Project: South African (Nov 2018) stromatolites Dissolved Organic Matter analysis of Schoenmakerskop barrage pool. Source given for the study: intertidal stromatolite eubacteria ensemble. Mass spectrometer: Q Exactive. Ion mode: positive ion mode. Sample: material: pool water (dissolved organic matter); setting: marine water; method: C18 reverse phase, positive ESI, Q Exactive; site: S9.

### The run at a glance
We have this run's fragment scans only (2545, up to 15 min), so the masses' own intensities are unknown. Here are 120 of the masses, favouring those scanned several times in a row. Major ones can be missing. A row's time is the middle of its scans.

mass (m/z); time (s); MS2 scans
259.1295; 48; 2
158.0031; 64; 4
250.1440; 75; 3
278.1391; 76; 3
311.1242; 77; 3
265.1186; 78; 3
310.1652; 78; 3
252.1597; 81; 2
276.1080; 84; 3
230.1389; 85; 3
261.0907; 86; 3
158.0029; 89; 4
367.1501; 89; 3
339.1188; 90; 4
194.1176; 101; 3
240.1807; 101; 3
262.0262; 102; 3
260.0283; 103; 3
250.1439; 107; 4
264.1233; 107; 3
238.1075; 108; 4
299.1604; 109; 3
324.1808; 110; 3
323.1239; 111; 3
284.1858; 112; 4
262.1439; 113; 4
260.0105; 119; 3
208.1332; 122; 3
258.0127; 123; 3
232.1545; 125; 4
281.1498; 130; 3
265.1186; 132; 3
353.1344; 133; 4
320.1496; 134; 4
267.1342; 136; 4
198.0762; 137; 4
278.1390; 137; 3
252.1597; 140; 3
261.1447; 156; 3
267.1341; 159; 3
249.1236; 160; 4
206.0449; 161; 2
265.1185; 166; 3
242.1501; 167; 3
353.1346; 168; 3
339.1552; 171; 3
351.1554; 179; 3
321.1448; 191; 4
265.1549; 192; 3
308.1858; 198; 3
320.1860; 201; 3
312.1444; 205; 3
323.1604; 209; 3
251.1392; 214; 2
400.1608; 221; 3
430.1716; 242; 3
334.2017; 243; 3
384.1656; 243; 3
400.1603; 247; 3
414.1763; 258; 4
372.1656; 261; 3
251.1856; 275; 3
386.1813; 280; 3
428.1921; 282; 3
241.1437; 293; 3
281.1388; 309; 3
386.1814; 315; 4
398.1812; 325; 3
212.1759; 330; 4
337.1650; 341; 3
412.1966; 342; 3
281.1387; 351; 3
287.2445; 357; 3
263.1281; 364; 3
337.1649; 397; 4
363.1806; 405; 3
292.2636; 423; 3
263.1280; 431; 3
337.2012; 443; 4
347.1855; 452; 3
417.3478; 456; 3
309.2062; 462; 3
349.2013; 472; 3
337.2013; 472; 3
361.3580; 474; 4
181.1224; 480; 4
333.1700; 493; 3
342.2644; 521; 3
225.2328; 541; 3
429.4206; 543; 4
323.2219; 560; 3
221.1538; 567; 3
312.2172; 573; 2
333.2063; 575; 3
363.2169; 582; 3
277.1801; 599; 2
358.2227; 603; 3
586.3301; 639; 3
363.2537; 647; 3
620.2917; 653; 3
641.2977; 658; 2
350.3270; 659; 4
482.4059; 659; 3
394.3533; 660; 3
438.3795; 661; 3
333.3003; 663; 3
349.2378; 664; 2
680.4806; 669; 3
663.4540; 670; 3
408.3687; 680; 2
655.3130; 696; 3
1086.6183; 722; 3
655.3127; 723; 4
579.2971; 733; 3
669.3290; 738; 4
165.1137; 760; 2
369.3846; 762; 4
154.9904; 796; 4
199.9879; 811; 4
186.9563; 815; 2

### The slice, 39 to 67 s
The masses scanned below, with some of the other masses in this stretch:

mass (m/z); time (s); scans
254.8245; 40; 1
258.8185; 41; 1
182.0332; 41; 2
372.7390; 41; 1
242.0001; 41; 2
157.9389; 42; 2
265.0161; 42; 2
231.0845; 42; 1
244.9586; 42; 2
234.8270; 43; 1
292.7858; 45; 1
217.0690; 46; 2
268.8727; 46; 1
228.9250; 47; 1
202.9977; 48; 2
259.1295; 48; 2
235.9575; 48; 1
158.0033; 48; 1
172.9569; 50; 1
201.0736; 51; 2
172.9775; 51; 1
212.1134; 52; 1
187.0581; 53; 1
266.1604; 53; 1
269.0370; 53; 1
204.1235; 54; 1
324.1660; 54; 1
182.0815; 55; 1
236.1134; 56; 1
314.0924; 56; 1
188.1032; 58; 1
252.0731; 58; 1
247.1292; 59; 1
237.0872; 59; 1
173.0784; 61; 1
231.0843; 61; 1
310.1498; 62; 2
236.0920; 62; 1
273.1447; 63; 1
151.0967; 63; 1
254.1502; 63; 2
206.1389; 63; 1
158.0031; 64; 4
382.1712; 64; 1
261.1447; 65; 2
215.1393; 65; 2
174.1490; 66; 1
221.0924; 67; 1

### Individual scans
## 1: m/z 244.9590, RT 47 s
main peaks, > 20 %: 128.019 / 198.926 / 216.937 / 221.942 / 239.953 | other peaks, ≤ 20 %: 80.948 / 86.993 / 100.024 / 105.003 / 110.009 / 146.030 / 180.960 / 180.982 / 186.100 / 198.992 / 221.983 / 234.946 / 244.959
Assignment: Likely inorganic or metal-containing ion. Confidence 0.80.

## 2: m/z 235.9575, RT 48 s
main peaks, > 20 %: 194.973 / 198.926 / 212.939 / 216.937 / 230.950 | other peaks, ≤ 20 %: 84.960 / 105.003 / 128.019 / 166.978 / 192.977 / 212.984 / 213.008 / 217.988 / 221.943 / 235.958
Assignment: Likely inorganic or metal-containing ion. Confidence 0.80.

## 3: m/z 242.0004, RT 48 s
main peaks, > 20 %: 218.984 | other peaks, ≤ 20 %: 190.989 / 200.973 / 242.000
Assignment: Likely inorganic or metal-containing ion. Confidence 0.80.

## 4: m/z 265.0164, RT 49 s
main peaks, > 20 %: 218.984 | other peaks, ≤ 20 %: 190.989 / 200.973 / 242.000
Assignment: Likely metal adduct ion. Confidence 0.66.

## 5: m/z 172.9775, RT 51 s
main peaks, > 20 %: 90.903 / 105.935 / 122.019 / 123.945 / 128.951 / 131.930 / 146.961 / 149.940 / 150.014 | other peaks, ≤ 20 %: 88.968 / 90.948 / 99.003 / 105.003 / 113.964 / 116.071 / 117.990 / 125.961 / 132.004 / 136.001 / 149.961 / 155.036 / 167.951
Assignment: Likely inorganic or metal-containing ion. Confidence 0.80.

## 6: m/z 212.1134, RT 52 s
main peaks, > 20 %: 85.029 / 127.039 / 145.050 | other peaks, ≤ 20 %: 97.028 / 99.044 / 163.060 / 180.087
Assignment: Tentatively Methyl beta-galactoside, COC1OC(CO)C(O)C(O)C1O or a related isomer (C7H14O6, [M+NH4]+). Confidence 0.51.
Peak formulas, by exact mass: m/z 85.029 C4H5O2+ | m/z 97.028 C5H5O2+ | m/z 99.044 C5H7O2+ | m/z 127.039 C6H7O3+ | m/z 145.050 C6H9O4+ | m/z 163.060 C6H11O5+ | m/z 180.087 C6H14NO5+ (CH4O lost)

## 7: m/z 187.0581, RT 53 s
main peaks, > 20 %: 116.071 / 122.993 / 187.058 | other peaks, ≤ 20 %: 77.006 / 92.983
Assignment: Ion formula probably C6H12NaO5+. This scan alone may not settle the call. Some main peaks are unassigned, so the spectrum may be mixed.

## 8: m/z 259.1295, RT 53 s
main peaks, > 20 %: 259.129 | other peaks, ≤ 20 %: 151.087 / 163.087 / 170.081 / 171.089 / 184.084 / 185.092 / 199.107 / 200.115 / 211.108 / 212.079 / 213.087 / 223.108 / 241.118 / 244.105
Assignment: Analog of palythine (COC1C(=N)CC(O)(CO)CC1=NCC(=O)O); mass difference +14.0157, +CH2. Likely C11H18N2O5, observed as [M+H]+. The scaffold is a hypothesis.
Peak formulas, by exact mass: m/z 151.087 C8H11N2O+ | m/z 163.087 C9H11N2O+ | m/z 170.081 C8H12NO3+ (C3H7NO2 lost) | m/z 184.084 C8H12N2O3+• | m/z 185.092 C8H13N2O3+ (C3H6O2 lost) | m/z 199.107 C9H15N2O3+ (C2H4O2 lost) | m/z 211.108 C10H15N2O3+ (CH4O2 lost) | m/z 212.079 C9H12N2O4+• | m/z 213.087 C9H13N2O4+ (C2H6O lost) | m/z 223.108 C11H15N2O3+ (2 H2O lost) | m/z 241.118 C11H17N2O4+ (H2O lost) | m/z 244.105 C10H16N2O5+• | m/z 259.129 C11H19N2O5+ precursor

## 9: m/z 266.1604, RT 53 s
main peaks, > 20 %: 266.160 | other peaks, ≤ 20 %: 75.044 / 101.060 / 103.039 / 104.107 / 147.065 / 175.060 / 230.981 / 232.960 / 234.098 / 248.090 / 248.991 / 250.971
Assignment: Formula candidates: C11H24NO6+, score 0.44. Neutral losses: C6H10O5 to 104.107. By mass alone: 147.065 C6H11O4+, 104.107 C5H14NO+, 103.039 C4H7O3+, 101.060 C5H9O2+, 75.044 C3H7O2+.

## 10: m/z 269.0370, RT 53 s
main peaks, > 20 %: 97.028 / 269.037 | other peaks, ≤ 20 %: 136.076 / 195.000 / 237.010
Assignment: Formula candidates: C16H10ClO2+, score 0.19. Neutral losses: CH4O to 237.010.

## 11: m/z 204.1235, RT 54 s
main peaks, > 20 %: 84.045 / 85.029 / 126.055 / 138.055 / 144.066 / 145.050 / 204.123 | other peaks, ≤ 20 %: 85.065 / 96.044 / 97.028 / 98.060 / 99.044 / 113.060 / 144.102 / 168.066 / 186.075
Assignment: Tentatively Acetylcarnitine, CC(=O)OC(CC(=O)O)C[N+](C)(C)C or a related isomer (C9H18NO4, [M]+). Confidence 0.56.
Peak formulas, by exact mass: m/z 84.045 C4H6NO+ | m/z 85.029 C4H5O2+ | m/z 85.065 C5H9O+ | m/z 96.044 C5H6NO+ | m/z 97.028 C5H5O2+ | m/z 98.060 C5H8NO+ | m/z 99.044 C5H7O2+ | m/z 113.060 C6H9O2+ (C3H9NO2 lost) | m/z 126.055 C6H8NO2+ | m/z 138.055 C7H8NO2+ | m/z 144.066 C6H10NO3+ (C3H8O lost) | m/z 144.102 C7H14NO2+ (C2H4O2 lost) | m/z 145.050 C6H9O4+ (C3H9N lost) | m/z 204.123 C9H18NO4+ precursor

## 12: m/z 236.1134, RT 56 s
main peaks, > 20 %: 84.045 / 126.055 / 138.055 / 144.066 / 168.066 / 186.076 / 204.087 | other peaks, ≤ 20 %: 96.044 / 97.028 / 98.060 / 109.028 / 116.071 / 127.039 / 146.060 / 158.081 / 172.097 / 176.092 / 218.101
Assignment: Likely Methyl 2-acetamido-2-deoxy-glucopyranoside, COC1OC(CO)C(O)C(O)C1NC(C)=O or a close isomer (C9H17NO6, [M+H]+). Confidence 0.77.
Peak formulas, by exact mass: m/z 84.045 C4H6NO+ | m/z 96.044 C5H6NO+ | m/z 97.028 C5H5O2+ | m/z 98.060 C5H8NO+ | m/z 109.028 C6H5O2+ | m/z 116.071 C5H10NO2+ | m/z 126.055 C6H8NO2+ | m/z 127.039 C6H7O3+ | m/z 138.055 C7H8NO2+ | m/z 144.066 C6H10NO3+ (C3H8O3 lost) | m/z 146.060 C9H8NO+ | m/z 158.081 C7H12NO3+ (C2H6O3 lost) | m/z 168.066 C8H10NO3+ | m/z 172.097 C8H14NO3+ (CH2O2 + H2O lost) | m/z 176.092 C7H14NO4+ (C2H4O2 lost) | m/z 186.076 C8H12NO4+ | m/z 204.087 C8H14NO5+ (CH4O lost)

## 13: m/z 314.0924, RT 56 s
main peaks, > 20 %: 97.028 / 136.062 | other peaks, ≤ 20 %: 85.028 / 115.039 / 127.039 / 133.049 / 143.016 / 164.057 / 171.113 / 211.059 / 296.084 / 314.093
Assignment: Tentatively 5'-Deoxy-5'-(methylsulfinyl)adenosine, C[S+]([O-])CC1OC(n2cnc3c(N)ncnc32)C(O)C1O or a related isomer (C11H15N5O4S, [M+H]+). Confidence 0.59.
Peak formulas, by exact mass: m/z 85.028 C4H5O2+ | m/z 97.028 C5H5O2+ | m/z 115.039 C5H7O3+ | m/z 127.039 C6H7O3+ | m/z 133.049 C5H9O4+ | m/z 136.062 C5H6N5+ | m/z 143.016 C6H7O2S+ | m/z 164.057 C6H6N5O+ | m/z 171.113 C8H15N2O2+ | m/z 314.093 C11H16N5O4S+ precursor
Candidates for C11H15N5O4S [M+H]+, with the chance of each: 5'-Deoxy-5'-(methylsulfinyl)adenosine, C[S+]([O-])CC1OC(n2cnc3c(N)ncnc32)C(O)C1O, p=0.10 | something else, p=0.90

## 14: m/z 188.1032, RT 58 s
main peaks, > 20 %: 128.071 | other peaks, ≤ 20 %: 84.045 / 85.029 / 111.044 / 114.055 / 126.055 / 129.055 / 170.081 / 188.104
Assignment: C7H14N3O3+; most likely C7H13N3O3 as [M+H]+. No structure assigned. Confidence 0.82.
Peak formulas, by exact mass: m/z 84.045 C4H6NO+ | m/z 85.029 C4H5O2+ | m/z 111.044 C6H7O2+ (CH7N3O lost) | m/z 114.055 C5H8NO2+ (C2H6N2O lost) | m/z 126.055 C6H8NO2+ (CH6N2O lost) | m/z 128.071 C6H10NO2+ (CH4N2O lost) | m/z 129.055 C6H9O3+ (CH5N3 lost) | m/z 188.104 C7H14N3O3+ precursor

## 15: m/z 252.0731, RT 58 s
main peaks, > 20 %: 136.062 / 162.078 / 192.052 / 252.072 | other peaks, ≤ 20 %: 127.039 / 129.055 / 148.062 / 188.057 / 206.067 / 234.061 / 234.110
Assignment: [M+H]+ of C9H9N5O4, probably 2-(9H-purin-6-ylamino)butanedioic acid, O=C(O)CC(Nc1ncnc2[nH]cnc12)C(=O)O. Confidence 0.72.
Peak formulas, by exact mass: m/z 127.039 C6H7O3+ | m/z 129.055 C6H9O3+ | m/z 136.062 C5H6N5+ protonated adenine | m/z 148.062 C6H6N5+ | m/z 162.078 C7H8N5+ (C2H2O4 lost) | m/z 188.057 C8H6N5O+ (CH2O2 + H2O lost) | m/z 192.052 C7H6N5O2+ (C2H4O2 lost) | m/z 206.067 C8H8N5O2+ (CH2O2 lost) | m/z 234.061 C9H8N5O3+ (H2O lost) | m/z 252.072 C9H10N5O4+ precursor
Candidates for C9H9N5O4 [M+H]+, with the chance of each: 2-(9H-purin-6-ylamino)butanedioic acid, O=C(O)CC(Nc1ncnc2[nH]cnc12)C(=O)O, p=0.72 | something else, p=0.28

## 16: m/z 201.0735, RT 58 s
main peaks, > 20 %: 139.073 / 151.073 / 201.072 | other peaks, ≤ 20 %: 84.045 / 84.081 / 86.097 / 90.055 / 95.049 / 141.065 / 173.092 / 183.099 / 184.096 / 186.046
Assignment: C7H14NaO5+; most likely C7H14O5 as [M+Na]+. No structure assigned. Confidence 0.86.
Peak formulas, by exact mass: m/z 95.049 C6H7O+ | m/z 139.073 C6H12NaO2+ (CH2O3 lost) | m/z 201.072 C7H14NaO5+ precursor

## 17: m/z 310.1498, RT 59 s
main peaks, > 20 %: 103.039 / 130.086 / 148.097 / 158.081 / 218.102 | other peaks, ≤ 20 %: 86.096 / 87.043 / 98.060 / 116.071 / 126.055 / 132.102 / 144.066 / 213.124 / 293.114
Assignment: The ion is C12H24NO8+. Confidence 0.97.
Peak formulas, by exact mass: m/z 86.096 C5H12N+ | m/z 87.043 C4H7O2+ | m/z 98.060 C5H8NO+ | m/z 103.039 C4H7O3+ | m/z 116.071 C5H10NO2+ | m/z 126.055 C6H8NO2+ | m/z 130.086 C6H12NO2+ | m/z 132.102 C6H14NO2+ | m/z 144.066 C6H10NO3+ | m/z 148.097 C6H14NO3+ | m/z 158.081 C7H12NO3+ | m/z 218.102 C9H16NO5+ (C3H8O3 lost)

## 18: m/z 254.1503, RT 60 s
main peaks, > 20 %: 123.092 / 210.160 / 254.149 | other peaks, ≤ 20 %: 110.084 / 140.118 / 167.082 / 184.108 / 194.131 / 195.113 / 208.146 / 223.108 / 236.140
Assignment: C12H20N3O3+; most likely C12H19N3O3 as [M+H]+. No structure assigned. Confidence 0.87.
Peak formulas, by exact mass: m/z 123.092 C7H11N2+ | m/z 140.118 C7H14N3+ | m/z 167.082 C8H11N2O2+ (C4H9NO lost) | m/z 184.108 C8H14N3O2+ (C4H6O lost) | m/z 195.113 C10H15N2O2+ (C2H5NO lost) | m/z 210.160 C11H20N3O+ (CO2 lost) | m/z 223.108 C11H15N2O3+ (CH5N lost) | m/z 236.140 C12H18N3O2+ (H2O lost) | m/z 254.149 C12H20N3O3+ precursor

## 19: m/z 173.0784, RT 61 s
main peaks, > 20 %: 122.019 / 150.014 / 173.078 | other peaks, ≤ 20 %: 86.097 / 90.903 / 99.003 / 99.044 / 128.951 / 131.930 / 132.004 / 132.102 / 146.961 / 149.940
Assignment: By mass alone: 99.044 C5H7O2+.

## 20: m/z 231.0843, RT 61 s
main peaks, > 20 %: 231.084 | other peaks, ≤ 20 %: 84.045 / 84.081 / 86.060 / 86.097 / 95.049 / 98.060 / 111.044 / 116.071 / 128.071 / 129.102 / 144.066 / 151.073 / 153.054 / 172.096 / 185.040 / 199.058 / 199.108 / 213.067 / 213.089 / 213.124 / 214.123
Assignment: Neutral losses: CH4O to 199.058. By mass alone: 153.054 C8H9O3+, 128.071 C6H10NO2+, 98.060 C5H8NO+, 95.049 C6H7O+, 86.060 C4H8NO+, 84.081 C5H10N+, 84.045 C4H6NO+. Possible markers: 84.081 (lysine or pipecolate immonium), 84.045 (glutamate or glutamine fragment).

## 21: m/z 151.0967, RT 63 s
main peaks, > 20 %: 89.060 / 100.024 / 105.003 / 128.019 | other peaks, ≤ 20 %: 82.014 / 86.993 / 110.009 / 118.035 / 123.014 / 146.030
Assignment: [M+H]+ of C6H14O4, probably Triethylene glycol, OCCOCCOCCO. Some main peaks are unassigned, so the spectrum may be mixed.

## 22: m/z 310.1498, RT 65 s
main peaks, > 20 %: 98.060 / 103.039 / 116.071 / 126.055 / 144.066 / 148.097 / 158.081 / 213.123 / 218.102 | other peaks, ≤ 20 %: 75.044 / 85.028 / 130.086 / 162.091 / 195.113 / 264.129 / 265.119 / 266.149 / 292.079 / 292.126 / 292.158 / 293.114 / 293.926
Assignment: C12H24NO8+; most likely C12H23NO8 as [M+H]+. No structure assigned. This scan alone may not settle the call. Confidence 0.84.
Peak formulas, by exact mass: m/z 75.044 C3H7O2+ | m/z 85.028 C4H5O2+ | m/z 98.060 C5H8NO+ | m/z 103.039 C4H7O3+ | m/z 116.071 C5H10NO2+ | m/z 126.055 C6H8NO2+ | m/z 130.086 C6H12NO2+ | m/z 144.066 C6H10NO3+ | m/z 148.097 C6H14NO3+ | m/z 158.081 C7H12NO3+ | m/z 162.091 C10H12NO+ | m/z 218.102 C9H16NO5+ (C3H8O3 lost)

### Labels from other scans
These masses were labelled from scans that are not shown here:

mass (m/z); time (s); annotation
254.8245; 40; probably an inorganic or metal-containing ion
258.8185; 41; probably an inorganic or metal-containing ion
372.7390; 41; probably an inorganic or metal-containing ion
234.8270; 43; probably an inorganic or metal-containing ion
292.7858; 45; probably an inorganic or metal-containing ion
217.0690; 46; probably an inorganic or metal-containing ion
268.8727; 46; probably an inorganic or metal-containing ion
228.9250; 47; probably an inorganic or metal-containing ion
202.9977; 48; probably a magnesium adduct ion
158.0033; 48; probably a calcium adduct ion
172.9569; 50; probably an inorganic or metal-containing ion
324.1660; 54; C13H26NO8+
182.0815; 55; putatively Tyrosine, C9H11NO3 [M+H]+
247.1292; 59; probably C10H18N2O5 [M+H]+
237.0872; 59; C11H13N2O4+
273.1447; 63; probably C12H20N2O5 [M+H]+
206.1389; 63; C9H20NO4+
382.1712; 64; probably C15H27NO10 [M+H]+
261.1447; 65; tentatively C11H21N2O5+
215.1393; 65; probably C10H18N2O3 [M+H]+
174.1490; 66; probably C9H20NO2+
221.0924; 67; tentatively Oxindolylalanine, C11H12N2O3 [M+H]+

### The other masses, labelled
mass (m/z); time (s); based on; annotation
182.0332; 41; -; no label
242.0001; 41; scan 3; probably an inorganic or metal-containing ion
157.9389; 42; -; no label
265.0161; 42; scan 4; probably a metal adduct ion
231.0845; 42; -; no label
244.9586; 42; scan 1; probably an inorganic or metal-containing ion
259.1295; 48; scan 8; probably C11H18N2O5 [M+H]+
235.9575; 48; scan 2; probably an inorganic or metal-containing ion
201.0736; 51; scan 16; probably C7H14O5 [M+Na]+
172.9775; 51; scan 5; probably an inorganic or metal-containing ion
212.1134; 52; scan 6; tentatively Methyl beta-galactoside or an isomer, C7H14O6 [M+NH4]+
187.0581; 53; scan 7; tentatively C6H12NaO5+ (the spectrum may be mixed)
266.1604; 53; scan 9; no label
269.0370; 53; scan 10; no label
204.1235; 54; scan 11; tentatively Acetylcarnitine or an isomer, C9H18NO4 [M]+
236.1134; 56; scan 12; likely Methyl 2-acetamido-2-deoxy-glucopyranoside or an isomer, C9H17NO6 [M+H]+
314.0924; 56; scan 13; tentatively 5'-Deoxy-5'-(methylsulfinyl)adenosine or an isomer, C11H15N5O4S [M+H]+
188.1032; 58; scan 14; probably C7H13N3O3 [M+H]+
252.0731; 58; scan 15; likely 2-(9H-purin-6-ylamino)butanedioic acid, C9H9N5O4 [M+H]+
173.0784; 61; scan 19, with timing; probably [M+Na]+ of the molecule that gives 151.0967 (likely Triethylene glycol), usually a lab contaminant
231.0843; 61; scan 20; no label
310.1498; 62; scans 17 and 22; probably C12H23NO8 [M+H]+
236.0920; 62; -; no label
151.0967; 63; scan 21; likely Triethylene glycol, C6H14O4 [M+H]+ (the spectrum may be mixed), usually a lab contaminant
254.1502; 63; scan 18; probably C12H19N3O3 [M+H]+
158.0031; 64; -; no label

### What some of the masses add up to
- At 63 s, 2 masses probably come from one molecule, likely Triethylene glycol (C6H14O4), usually a lab contaminant: 151.0967 [M+H]+ and 173.0784 [M+Na]+.